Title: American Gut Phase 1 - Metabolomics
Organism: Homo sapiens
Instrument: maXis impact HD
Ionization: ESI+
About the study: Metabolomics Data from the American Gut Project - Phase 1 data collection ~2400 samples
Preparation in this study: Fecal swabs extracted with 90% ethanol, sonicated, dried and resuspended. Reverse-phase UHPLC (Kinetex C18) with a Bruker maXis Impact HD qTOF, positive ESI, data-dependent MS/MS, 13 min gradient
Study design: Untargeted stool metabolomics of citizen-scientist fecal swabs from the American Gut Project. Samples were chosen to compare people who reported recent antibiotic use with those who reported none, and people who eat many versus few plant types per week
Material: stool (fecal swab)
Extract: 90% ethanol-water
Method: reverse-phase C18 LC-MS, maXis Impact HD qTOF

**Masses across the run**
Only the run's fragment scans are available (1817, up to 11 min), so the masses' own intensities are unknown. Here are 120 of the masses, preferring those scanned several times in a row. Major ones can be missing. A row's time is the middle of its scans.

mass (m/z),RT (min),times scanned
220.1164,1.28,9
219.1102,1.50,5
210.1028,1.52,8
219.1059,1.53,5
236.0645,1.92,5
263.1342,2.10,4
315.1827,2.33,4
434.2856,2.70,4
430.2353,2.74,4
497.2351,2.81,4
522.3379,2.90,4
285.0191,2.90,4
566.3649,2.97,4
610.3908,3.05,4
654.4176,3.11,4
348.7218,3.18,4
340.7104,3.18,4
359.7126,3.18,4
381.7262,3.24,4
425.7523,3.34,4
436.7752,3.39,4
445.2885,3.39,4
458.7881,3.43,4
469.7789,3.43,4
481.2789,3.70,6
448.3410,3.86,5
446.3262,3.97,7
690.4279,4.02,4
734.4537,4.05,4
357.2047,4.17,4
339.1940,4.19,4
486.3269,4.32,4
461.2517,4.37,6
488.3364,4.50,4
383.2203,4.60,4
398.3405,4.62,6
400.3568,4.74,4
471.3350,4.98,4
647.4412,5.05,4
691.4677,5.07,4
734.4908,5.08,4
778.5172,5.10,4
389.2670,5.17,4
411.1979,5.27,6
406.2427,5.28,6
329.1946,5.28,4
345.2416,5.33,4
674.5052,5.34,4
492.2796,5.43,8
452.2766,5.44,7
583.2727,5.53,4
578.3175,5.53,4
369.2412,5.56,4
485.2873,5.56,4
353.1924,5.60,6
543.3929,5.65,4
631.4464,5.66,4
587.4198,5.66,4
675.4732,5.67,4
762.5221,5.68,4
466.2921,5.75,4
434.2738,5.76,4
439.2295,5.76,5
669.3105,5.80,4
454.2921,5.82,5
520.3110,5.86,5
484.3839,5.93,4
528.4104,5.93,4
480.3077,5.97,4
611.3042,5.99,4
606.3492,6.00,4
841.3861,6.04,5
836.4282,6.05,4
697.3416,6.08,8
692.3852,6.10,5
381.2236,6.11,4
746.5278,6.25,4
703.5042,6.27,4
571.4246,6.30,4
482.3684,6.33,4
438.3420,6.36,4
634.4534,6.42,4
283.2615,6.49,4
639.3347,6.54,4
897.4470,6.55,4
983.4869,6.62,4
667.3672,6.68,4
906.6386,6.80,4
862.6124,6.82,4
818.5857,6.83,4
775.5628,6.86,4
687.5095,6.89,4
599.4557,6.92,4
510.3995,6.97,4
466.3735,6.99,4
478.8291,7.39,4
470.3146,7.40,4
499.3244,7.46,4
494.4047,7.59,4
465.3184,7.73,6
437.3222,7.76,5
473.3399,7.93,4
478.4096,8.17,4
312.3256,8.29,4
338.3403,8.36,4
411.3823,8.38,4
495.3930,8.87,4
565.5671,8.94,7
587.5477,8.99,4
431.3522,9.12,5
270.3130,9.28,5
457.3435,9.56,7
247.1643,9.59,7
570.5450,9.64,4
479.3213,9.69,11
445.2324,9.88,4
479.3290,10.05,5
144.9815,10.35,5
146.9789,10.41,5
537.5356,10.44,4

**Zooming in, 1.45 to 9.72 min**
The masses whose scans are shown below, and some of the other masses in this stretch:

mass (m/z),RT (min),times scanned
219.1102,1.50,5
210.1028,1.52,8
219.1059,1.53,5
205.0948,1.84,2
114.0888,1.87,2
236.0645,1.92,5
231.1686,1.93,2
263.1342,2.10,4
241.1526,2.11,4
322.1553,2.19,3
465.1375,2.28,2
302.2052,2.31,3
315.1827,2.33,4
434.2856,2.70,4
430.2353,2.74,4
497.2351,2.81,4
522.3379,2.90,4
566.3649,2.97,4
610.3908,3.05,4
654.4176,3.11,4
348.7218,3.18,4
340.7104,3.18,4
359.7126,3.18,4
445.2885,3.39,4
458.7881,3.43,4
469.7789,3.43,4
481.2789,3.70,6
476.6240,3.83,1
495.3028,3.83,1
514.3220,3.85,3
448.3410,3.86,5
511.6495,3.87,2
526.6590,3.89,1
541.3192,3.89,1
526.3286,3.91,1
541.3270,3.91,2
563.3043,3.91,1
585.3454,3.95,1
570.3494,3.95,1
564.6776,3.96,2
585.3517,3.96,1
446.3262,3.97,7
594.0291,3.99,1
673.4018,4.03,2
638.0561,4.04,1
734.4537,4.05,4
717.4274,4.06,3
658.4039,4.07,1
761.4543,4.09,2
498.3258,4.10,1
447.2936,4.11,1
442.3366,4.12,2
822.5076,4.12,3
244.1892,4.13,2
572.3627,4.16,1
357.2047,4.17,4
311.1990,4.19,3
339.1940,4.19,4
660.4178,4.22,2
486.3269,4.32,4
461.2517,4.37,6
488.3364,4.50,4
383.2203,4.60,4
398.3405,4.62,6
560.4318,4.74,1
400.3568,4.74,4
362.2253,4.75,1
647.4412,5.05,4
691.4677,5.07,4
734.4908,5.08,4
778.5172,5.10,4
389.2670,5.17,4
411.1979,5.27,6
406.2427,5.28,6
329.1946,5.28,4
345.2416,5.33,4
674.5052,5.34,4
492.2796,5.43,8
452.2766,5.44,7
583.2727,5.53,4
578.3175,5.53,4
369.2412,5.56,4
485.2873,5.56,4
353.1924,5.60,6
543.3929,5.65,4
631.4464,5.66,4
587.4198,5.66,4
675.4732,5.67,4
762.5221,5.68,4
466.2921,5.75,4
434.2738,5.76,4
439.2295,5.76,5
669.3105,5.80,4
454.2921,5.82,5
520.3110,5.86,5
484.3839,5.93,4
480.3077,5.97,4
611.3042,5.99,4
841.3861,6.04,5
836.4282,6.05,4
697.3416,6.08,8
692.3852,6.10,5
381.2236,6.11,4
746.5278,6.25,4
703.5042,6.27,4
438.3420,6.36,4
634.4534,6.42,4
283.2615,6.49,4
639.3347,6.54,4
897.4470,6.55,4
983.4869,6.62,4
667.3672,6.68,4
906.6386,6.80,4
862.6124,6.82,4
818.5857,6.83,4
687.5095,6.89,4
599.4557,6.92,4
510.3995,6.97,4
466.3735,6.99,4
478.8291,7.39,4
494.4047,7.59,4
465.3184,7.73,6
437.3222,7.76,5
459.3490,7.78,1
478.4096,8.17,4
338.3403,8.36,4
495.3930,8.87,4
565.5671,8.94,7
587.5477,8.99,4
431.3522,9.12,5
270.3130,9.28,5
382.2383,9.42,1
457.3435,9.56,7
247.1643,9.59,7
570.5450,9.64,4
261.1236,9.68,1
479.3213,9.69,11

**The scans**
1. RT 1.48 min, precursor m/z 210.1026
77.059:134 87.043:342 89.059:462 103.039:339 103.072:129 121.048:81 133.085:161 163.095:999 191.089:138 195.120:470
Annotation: No annotation.

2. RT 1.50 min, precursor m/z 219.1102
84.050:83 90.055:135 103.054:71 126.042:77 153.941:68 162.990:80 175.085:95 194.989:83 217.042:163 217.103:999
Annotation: By mass alone: 90.055 C3H8NO2+.

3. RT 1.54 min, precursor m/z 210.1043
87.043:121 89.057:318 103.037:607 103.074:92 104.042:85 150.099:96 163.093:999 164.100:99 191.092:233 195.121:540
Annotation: Unassigned.

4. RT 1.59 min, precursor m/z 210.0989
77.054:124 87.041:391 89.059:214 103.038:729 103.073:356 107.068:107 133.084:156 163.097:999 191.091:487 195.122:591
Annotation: By mass alone: 89.059 C4H9O2+.

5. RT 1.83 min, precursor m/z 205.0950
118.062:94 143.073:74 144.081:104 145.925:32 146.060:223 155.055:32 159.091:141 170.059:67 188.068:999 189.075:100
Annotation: Precursor loses NH3 to 188.068. By mass alone: 159.091 C10H11N2+. Tentative formulas, best first: C9H12F3N2+ 0.27.

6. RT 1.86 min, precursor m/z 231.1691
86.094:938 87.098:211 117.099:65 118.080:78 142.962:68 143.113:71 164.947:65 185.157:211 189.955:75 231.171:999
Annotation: Ion formula C11H23N2O3+; adduct and structure open. This scan alone may not settle the call. Much of the strong signal is not assigned to this ion.

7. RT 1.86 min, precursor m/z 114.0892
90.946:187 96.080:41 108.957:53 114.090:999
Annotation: Likely formula C6H11NO ([M+H]+, ion C6H12NO+).

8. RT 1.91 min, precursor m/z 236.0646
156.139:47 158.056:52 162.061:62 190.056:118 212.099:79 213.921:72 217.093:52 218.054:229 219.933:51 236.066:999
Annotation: Precursor loses H2O to 218.054.

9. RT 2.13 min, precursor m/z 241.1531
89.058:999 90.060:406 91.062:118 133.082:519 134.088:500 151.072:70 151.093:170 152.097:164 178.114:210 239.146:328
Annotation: Tentative composition C12H21N2O3+. This scan alone may not settle the call.

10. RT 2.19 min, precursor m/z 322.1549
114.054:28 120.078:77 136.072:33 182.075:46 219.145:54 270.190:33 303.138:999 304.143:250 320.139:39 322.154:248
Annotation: Tentative composition C19H20N3O2+. This scan alone may not settle the call.

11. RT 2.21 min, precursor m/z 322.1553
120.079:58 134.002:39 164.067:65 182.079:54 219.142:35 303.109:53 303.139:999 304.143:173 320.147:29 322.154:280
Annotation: Tentative composition C19H20N3O2+. This scan alone may not settle the call.

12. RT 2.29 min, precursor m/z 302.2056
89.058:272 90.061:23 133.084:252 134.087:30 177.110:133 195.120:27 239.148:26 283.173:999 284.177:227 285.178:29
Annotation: Probably not a sample metabolite as such: magnesium adduct ion, MgC16H31O2Na+.

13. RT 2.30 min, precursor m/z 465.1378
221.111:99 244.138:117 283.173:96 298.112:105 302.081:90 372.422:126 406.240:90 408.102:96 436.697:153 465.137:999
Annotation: Tentative composition C20H26NaO11+. This scan alone may not settle the call.

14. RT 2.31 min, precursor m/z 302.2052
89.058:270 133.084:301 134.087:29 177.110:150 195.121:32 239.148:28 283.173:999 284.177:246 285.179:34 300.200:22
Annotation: Probably not a sample metabolite as such: magnesium adduct ion, MgC16H31O2Na+.

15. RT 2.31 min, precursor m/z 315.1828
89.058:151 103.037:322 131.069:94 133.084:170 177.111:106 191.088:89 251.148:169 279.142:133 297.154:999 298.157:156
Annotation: Probably not a sample metabolite as such: magnesium adduct ion, MgC15H31O3S+.

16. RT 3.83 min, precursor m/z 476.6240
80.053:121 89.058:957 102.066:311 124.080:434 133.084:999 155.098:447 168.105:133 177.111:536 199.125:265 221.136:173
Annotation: By mass alone: 102.066 C3H8N3O+.

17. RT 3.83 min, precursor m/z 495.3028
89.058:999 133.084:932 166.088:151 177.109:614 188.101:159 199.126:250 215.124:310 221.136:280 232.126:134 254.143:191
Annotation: Unknown.

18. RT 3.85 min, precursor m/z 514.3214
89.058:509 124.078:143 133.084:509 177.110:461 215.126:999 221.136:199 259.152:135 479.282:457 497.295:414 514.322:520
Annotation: Tentative composition C23H48NO11+. This scan alone may not settle the call.

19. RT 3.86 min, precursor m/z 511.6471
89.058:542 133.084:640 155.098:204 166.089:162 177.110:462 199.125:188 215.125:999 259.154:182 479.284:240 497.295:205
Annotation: No confident match or formula.

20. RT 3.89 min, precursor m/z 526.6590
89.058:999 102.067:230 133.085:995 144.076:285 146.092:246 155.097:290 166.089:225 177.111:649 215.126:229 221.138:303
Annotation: By mass alone: 146.092 C5H12N3O2+, 144.076 C5H10N3O2+.

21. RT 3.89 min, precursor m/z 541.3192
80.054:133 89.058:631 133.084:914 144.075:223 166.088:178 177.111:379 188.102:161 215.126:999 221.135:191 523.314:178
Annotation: Tentative composition C25H49O12+. This scan alone may not settle the call. Much of the strong signal is not assigned to this ion.

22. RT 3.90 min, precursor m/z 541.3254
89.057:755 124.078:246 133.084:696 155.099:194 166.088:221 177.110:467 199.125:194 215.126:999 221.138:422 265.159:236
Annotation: Tentative composition C25H49O12+. This scan alone may not settle the call. Much of the strong signal is not assigned to this ion.

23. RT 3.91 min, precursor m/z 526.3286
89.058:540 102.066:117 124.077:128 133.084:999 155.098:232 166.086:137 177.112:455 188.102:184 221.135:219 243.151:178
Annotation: By mass alone: 102.066 C3H8N3O+.

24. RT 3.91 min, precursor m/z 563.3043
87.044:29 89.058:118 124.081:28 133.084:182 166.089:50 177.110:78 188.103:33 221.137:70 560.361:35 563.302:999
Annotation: Tentative composition C25H48NaO12+. This ion alone may not settle the call.

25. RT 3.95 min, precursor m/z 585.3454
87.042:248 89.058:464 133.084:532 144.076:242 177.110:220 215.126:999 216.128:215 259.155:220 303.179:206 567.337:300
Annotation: Tentative composition C27H53O13+. This scan alone may not settle the call.

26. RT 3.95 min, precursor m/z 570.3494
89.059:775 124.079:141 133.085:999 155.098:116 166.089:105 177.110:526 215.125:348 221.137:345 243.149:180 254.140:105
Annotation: By mass alone: 89.059 C4H9O2+.

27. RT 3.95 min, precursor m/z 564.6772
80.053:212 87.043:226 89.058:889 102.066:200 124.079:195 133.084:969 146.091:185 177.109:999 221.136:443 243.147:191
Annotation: By mass alone: 146.091 C5H12N3O2+, 87.043 C4H7O2+.

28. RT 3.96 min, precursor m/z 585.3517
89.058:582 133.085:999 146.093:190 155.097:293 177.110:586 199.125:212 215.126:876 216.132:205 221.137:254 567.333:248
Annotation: Tentative composition C27H53O13+. This scan alone may not settle the call.

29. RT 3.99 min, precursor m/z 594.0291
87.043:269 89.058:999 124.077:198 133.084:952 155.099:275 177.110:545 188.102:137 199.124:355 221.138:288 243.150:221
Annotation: Not annotated.

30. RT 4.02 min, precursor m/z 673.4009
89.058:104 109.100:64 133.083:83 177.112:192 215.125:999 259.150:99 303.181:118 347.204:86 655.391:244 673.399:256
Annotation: Tentative composition C31H61O15+. This scan alone may not settle the call. Much of the strong signal is not assigned to this ion.

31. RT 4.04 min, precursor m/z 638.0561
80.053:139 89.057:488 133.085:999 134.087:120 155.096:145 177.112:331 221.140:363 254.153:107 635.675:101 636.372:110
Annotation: Unknown.

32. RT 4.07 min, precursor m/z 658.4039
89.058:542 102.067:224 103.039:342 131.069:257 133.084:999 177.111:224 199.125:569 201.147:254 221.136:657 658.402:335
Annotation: By mass alone: 103.039 C4H7O3+.

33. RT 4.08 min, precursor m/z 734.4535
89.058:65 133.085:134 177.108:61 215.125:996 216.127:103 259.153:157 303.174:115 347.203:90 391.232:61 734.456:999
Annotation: Tentative composition C33H68NO16+. This scan alone may not settle the call.

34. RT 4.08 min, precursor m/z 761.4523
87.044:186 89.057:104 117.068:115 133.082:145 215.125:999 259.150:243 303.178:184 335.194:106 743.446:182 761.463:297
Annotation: Tentative composition C35H69O17+. This scan alone may not settle the call. Much of the strong signal is not assigned to this ion.

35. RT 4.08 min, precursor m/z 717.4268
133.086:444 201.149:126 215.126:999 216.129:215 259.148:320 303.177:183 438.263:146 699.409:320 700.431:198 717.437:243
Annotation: Ion formula C33H65O16+; adduct and structure open. This scan alone may not settle the call.

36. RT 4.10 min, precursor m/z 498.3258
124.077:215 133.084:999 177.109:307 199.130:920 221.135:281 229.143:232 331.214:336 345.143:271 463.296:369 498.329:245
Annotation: Tentative composition C23H48NO10+. This scan alone may not settle the call. Much of the strong signal is not assigned to this ion.

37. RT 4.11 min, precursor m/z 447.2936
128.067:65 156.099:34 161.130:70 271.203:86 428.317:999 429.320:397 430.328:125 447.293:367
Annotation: Tentative composition C21H44NaO8+. This ion alone may not settle the call. Much of the strong signal is not assigned to this ion.

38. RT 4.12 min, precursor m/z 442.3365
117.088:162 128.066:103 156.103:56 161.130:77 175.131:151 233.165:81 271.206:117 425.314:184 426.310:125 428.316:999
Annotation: Tentative composition C21H48NO8+. This scan alone may not settle the call. Much of the strong signal is not assigned to this ion.

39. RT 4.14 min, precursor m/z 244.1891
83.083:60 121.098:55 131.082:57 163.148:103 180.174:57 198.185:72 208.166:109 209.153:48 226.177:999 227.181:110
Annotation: Tentative composition C13H26NO3+. This scan alone may not settle the call.

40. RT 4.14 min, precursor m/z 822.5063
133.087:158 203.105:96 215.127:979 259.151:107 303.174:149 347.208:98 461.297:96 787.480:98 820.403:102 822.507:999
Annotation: Likely formula C37H72O18 ([M+NH4]+, ion C37H76NO18+). This scan alone may not settle the call.
Peak assignments: 215.127: C11H19O4+; 303.174: C22H23O+; 347.208: C20H29NO4+•; 822.507: C37H76NO18+ precursor
Ranked candidates for C37H72O18 [M+NH4]+: 0.16 O=C(O)CCCCCCCC(=O)OCCOCCOCCOCCOCCOCCOCCOCCOCCOCCOCCOCCOCCOCCO (in silico); 0.84 something else

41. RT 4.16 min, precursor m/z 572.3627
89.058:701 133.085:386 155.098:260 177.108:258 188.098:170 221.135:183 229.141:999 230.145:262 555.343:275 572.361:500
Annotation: Tentative composition C26H54NO12+. This scan alone may not settle the call.

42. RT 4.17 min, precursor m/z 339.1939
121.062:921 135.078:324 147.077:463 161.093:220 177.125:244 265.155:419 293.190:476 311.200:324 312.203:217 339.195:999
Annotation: Ion formula C22H27O3+; adduct and structure open. This scan alone may not settle the call. Much of the strong signal is not assigned to this ion.

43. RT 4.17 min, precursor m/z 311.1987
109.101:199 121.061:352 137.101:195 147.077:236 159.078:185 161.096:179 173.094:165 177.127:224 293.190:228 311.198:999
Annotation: Ion formula C21H27O2+; adduct and structure open. This scan alone may not settle the call.

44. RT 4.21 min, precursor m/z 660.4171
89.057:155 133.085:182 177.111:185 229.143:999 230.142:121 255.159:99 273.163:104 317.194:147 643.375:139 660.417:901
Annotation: Tentative composition C30H62NO14+.
Peak assignments: 229.143: C12H21O4+; 255.159: C14H23O4+; 273.163: C21H21+; 317.194: C16H29O6+; 660.417: C30H62NO14+ precursor

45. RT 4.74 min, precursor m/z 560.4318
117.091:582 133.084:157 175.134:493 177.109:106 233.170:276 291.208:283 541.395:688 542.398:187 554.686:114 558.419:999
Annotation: Unassigned.

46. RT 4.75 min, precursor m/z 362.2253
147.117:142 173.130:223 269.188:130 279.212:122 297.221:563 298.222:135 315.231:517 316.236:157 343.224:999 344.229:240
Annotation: By mass alone: 147.117 C11H15+.

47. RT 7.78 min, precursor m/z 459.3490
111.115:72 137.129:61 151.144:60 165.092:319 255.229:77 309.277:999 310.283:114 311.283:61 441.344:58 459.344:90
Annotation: Ion formula C29H47O4+; adduct and structure open. This scan alone may not settle the call.
Peak assignments: 309.277: C20H37O2+ loss of C9H10O2

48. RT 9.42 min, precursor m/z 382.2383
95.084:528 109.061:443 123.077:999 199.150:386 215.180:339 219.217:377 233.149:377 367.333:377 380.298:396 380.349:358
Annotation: Tentative composition C24H32NO3+. This scan alone may not settle the call. Much of the strong signal is not assigned to this ion.

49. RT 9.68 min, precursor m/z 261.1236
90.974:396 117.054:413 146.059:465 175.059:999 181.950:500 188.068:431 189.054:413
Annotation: Tentative composition C14H17N2O3+. This scan alone may not settle the call.

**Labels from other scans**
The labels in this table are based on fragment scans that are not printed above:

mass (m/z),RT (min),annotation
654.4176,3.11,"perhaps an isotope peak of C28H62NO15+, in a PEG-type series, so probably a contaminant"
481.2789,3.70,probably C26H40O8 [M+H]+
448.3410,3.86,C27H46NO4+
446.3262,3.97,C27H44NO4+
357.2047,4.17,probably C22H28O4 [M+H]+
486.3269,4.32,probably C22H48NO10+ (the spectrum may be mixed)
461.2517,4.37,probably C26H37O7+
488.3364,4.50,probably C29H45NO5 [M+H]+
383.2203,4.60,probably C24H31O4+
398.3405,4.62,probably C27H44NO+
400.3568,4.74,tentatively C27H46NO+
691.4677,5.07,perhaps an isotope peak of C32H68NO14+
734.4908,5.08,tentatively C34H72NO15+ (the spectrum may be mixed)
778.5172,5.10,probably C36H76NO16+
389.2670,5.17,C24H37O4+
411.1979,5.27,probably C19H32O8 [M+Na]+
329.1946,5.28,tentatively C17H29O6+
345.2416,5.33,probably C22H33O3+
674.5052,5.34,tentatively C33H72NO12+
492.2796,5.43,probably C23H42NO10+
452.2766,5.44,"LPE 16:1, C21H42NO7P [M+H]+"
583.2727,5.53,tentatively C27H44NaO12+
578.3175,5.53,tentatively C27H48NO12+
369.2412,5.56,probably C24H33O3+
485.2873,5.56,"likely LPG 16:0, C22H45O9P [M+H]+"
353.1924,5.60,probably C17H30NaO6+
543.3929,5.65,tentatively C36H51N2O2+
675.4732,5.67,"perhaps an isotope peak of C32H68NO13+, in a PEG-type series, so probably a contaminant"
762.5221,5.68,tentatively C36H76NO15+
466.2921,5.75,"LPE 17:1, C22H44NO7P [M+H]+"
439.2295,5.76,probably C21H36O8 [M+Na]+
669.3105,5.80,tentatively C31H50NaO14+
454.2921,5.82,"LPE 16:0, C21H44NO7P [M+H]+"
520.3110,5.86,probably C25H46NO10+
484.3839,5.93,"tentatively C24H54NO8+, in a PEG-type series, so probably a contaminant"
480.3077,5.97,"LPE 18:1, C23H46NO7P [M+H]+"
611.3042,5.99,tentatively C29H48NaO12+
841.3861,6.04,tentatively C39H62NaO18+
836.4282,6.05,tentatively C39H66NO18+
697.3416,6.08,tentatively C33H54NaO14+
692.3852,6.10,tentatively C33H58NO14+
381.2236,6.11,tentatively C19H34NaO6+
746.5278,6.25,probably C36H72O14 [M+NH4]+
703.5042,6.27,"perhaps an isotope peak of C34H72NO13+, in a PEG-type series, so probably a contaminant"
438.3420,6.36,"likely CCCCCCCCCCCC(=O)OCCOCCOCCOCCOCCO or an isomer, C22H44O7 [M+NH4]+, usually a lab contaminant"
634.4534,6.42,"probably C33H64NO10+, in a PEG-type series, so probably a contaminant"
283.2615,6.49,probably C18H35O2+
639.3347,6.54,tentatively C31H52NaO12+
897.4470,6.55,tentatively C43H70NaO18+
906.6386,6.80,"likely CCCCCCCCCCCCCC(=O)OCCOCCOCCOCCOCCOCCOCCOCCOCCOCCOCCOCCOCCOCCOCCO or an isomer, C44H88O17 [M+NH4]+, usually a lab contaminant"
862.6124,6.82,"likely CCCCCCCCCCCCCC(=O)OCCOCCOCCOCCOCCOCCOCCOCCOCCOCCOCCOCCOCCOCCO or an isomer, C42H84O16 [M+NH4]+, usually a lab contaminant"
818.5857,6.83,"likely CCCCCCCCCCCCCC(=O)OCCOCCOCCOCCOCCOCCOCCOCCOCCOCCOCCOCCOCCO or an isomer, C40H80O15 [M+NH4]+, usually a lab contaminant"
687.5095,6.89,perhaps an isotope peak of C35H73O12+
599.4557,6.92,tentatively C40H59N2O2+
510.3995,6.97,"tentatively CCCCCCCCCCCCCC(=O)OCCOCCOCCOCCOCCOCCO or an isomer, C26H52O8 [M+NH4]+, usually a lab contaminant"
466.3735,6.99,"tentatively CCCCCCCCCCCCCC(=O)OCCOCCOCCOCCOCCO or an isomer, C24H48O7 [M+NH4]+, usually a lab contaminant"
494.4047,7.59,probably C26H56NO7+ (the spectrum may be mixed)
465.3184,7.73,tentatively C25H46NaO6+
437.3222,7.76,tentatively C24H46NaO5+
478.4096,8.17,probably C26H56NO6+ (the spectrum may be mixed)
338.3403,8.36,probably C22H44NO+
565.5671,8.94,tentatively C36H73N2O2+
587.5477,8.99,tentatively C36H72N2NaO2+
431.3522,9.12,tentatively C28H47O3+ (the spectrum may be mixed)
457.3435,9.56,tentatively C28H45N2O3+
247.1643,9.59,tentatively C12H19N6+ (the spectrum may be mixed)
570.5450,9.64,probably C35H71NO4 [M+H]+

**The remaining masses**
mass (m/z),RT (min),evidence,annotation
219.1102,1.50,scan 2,unlabelled
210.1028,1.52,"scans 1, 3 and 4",unlabelled
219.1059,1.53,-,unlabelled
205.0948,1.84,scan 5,unlabelled
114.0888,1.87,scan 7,probably C6H11NO [M+H]+
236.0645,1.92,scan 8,unlabelled
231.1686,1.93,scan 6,probably C11H23N2O3+ (the spectrum may be mixed)
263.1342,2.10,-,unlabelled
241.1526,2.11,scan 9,tentatively C12H21N2O3+
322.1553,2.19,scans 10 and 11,tentatively C19H20N3O2+
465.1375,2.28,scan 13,tentatively C20H26NaO11+
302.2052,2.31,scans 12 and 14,probably a magnesium adduct ion
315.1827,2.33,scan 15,"probably a magnesium adduct ion, in a PEG-type series, so probably a contaminant"
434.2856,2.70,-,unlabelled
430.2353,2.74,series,"probably an ethoxylated polymer, in a series 44.026 Da apart in neutral mass"
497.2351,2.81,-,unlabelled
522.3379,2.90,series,"probably an ethoxylated polymer, in a series 44.026 Da apart in neutral mass"
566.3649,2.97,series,"probably an ethoxylated polymer, in a series 44.026 Da apart in neutral mass"
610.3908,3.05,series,"probably an ethoxylated polymer, in a series 44.026 Da apart in neutral mass"
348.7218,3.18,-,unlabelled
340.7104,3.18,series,"probably an ethoxylated polymer, in a series 44.026 Da apart in neutral mass"
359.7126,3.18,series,"probably an ethoxylated polymer, in a series 44.026 Da apart in neutral mass"
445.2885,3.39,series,"probably an ethoxylated polymer, in a series 44.026 Da apart in neutral mass"
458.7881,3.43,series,"probably an ethoxylated polymer, in a series 44.026 Da apart in neutral mass"
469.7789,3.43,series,"probably an ethoxylated polymer, in a series 44.026 Da apart in neutral mass"
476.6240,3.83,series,"probably an ethoxylated polymer, in a series 44.026 Da apart in neutral mass"
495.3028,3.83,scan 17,unlabelled
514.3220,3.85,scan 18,tentatively C23H48NO11+
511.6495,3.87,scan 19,unlabelled
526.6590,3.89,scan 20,unlabelled
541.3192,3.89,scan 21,"tentatively C25H49O12+ (the spectrum may be mixed), in a PEG-type series, so probably a contaminant"
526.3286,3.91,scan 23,unlabelled
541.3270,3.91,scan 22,"tentatively C25H49O12+ (the spectrum may be mixed), in a PEG-type series, so probably a contaminant"
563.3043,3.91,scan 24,tentatively C25H48NaO12+
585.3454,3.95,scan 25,"tentatively C27H53O13+, in a PEG-type series, so probably a contaminant"
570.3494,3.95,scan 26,unlabelled
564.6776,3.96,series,"probably an ethoxylated polymer, in a series 44.026 Da apart in neutral mass"
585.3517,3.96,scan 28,"tentatively C27H53O13+, in a PEG-type series, so probably a contaminant"
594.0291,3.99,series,"probably an ethoxylated polymer, in a series 44.026 Da apart in neutral mass"
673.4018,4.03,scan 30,"tentatively C31H61O15+ (the spectrum may be mixed), in a PEG-type series, so probably a contaminant"
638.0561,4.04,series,"probably an ethoxylated polymer, in a series 44.026 Da apart in neutral mass"
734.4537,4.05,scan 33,"tentatively C33H68NO16+, in a PEG-type series, so probably a contaminant"
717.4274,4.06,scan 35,"probably C33H65O16+, in a PEG-type series, so probably a contaminant"
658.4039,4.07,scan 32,unlabelled
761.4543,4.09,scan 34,"tentatively C35H69O17+ (the spectrum may be mixed), in a PEG-type series, so probably a contaminant"
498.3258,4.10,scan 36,tentatively C23H48NO10+ (the spectrum may be mixed)
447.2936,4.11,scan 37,tentatively C21H44NaO8+ (the spectrum may be mixed)
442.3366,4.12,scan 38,tentatively C21H48NO8+ (the spectrum may be mixed)
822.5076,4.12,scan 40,"probably C37H72O18 [M+NH4]+, in a PEG-type series, so probably a contaminant"
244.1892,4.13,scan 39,tentatively C13H26NO3+
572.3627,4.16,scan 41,tentatively C26H54NO12+
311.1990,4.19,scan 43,probably C21H27O2+
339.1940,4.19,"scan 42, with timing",probably [M+H-H2O]+ of the molecule that gives 357.2047 (C22H28O4)
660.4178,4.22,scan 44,tentatively C30H62NO14+
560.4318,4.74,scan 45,unlabelled
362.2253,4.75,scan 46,unlabelled
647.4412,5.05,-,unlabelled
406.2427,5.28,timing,probably [M+NH4]+ of the molecule that gives 411.1979 (C19H32O8)
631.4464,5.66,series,"probably an ethoxylated polymer, in a series 44.026 Da apart in neutral mass"
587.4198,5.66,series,"probably an ethoxylated polymer, in a series 44.026 Da apart in neutral mass"
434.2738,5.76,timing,probably [M+NH4]+ of the molecule that gives 439.2295 (C21H36O8)
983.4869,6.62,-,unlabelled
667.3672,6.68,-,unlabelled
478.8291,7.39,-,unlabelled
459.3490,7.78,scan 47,probably C29H47O4+
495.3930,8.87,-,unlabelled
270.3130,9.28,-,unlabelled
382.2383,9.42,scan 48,tentatively C24H32NO3+ (the spectrum may be mixed)
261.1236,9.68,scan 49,tentatively C14H17N2O3+
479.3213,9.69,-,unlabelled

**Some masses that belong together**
- At 4.17 min, 2 masses probably come from one molecule, C22H28O4: 357.2047 [M+H]+ and 339.1940 [M+H-H2O]+.
- At 5.27 min, 2 masses probably come from one molecule, C19H32O8: 411.1979 [M+Na]+ and 406.2427 [M+NH4]+.
- At 5.76 min, 2 masses probably come from one molecule, C21H36O8: 439.2295 [M+Na]+ and 434.2738 [M+NH4]+.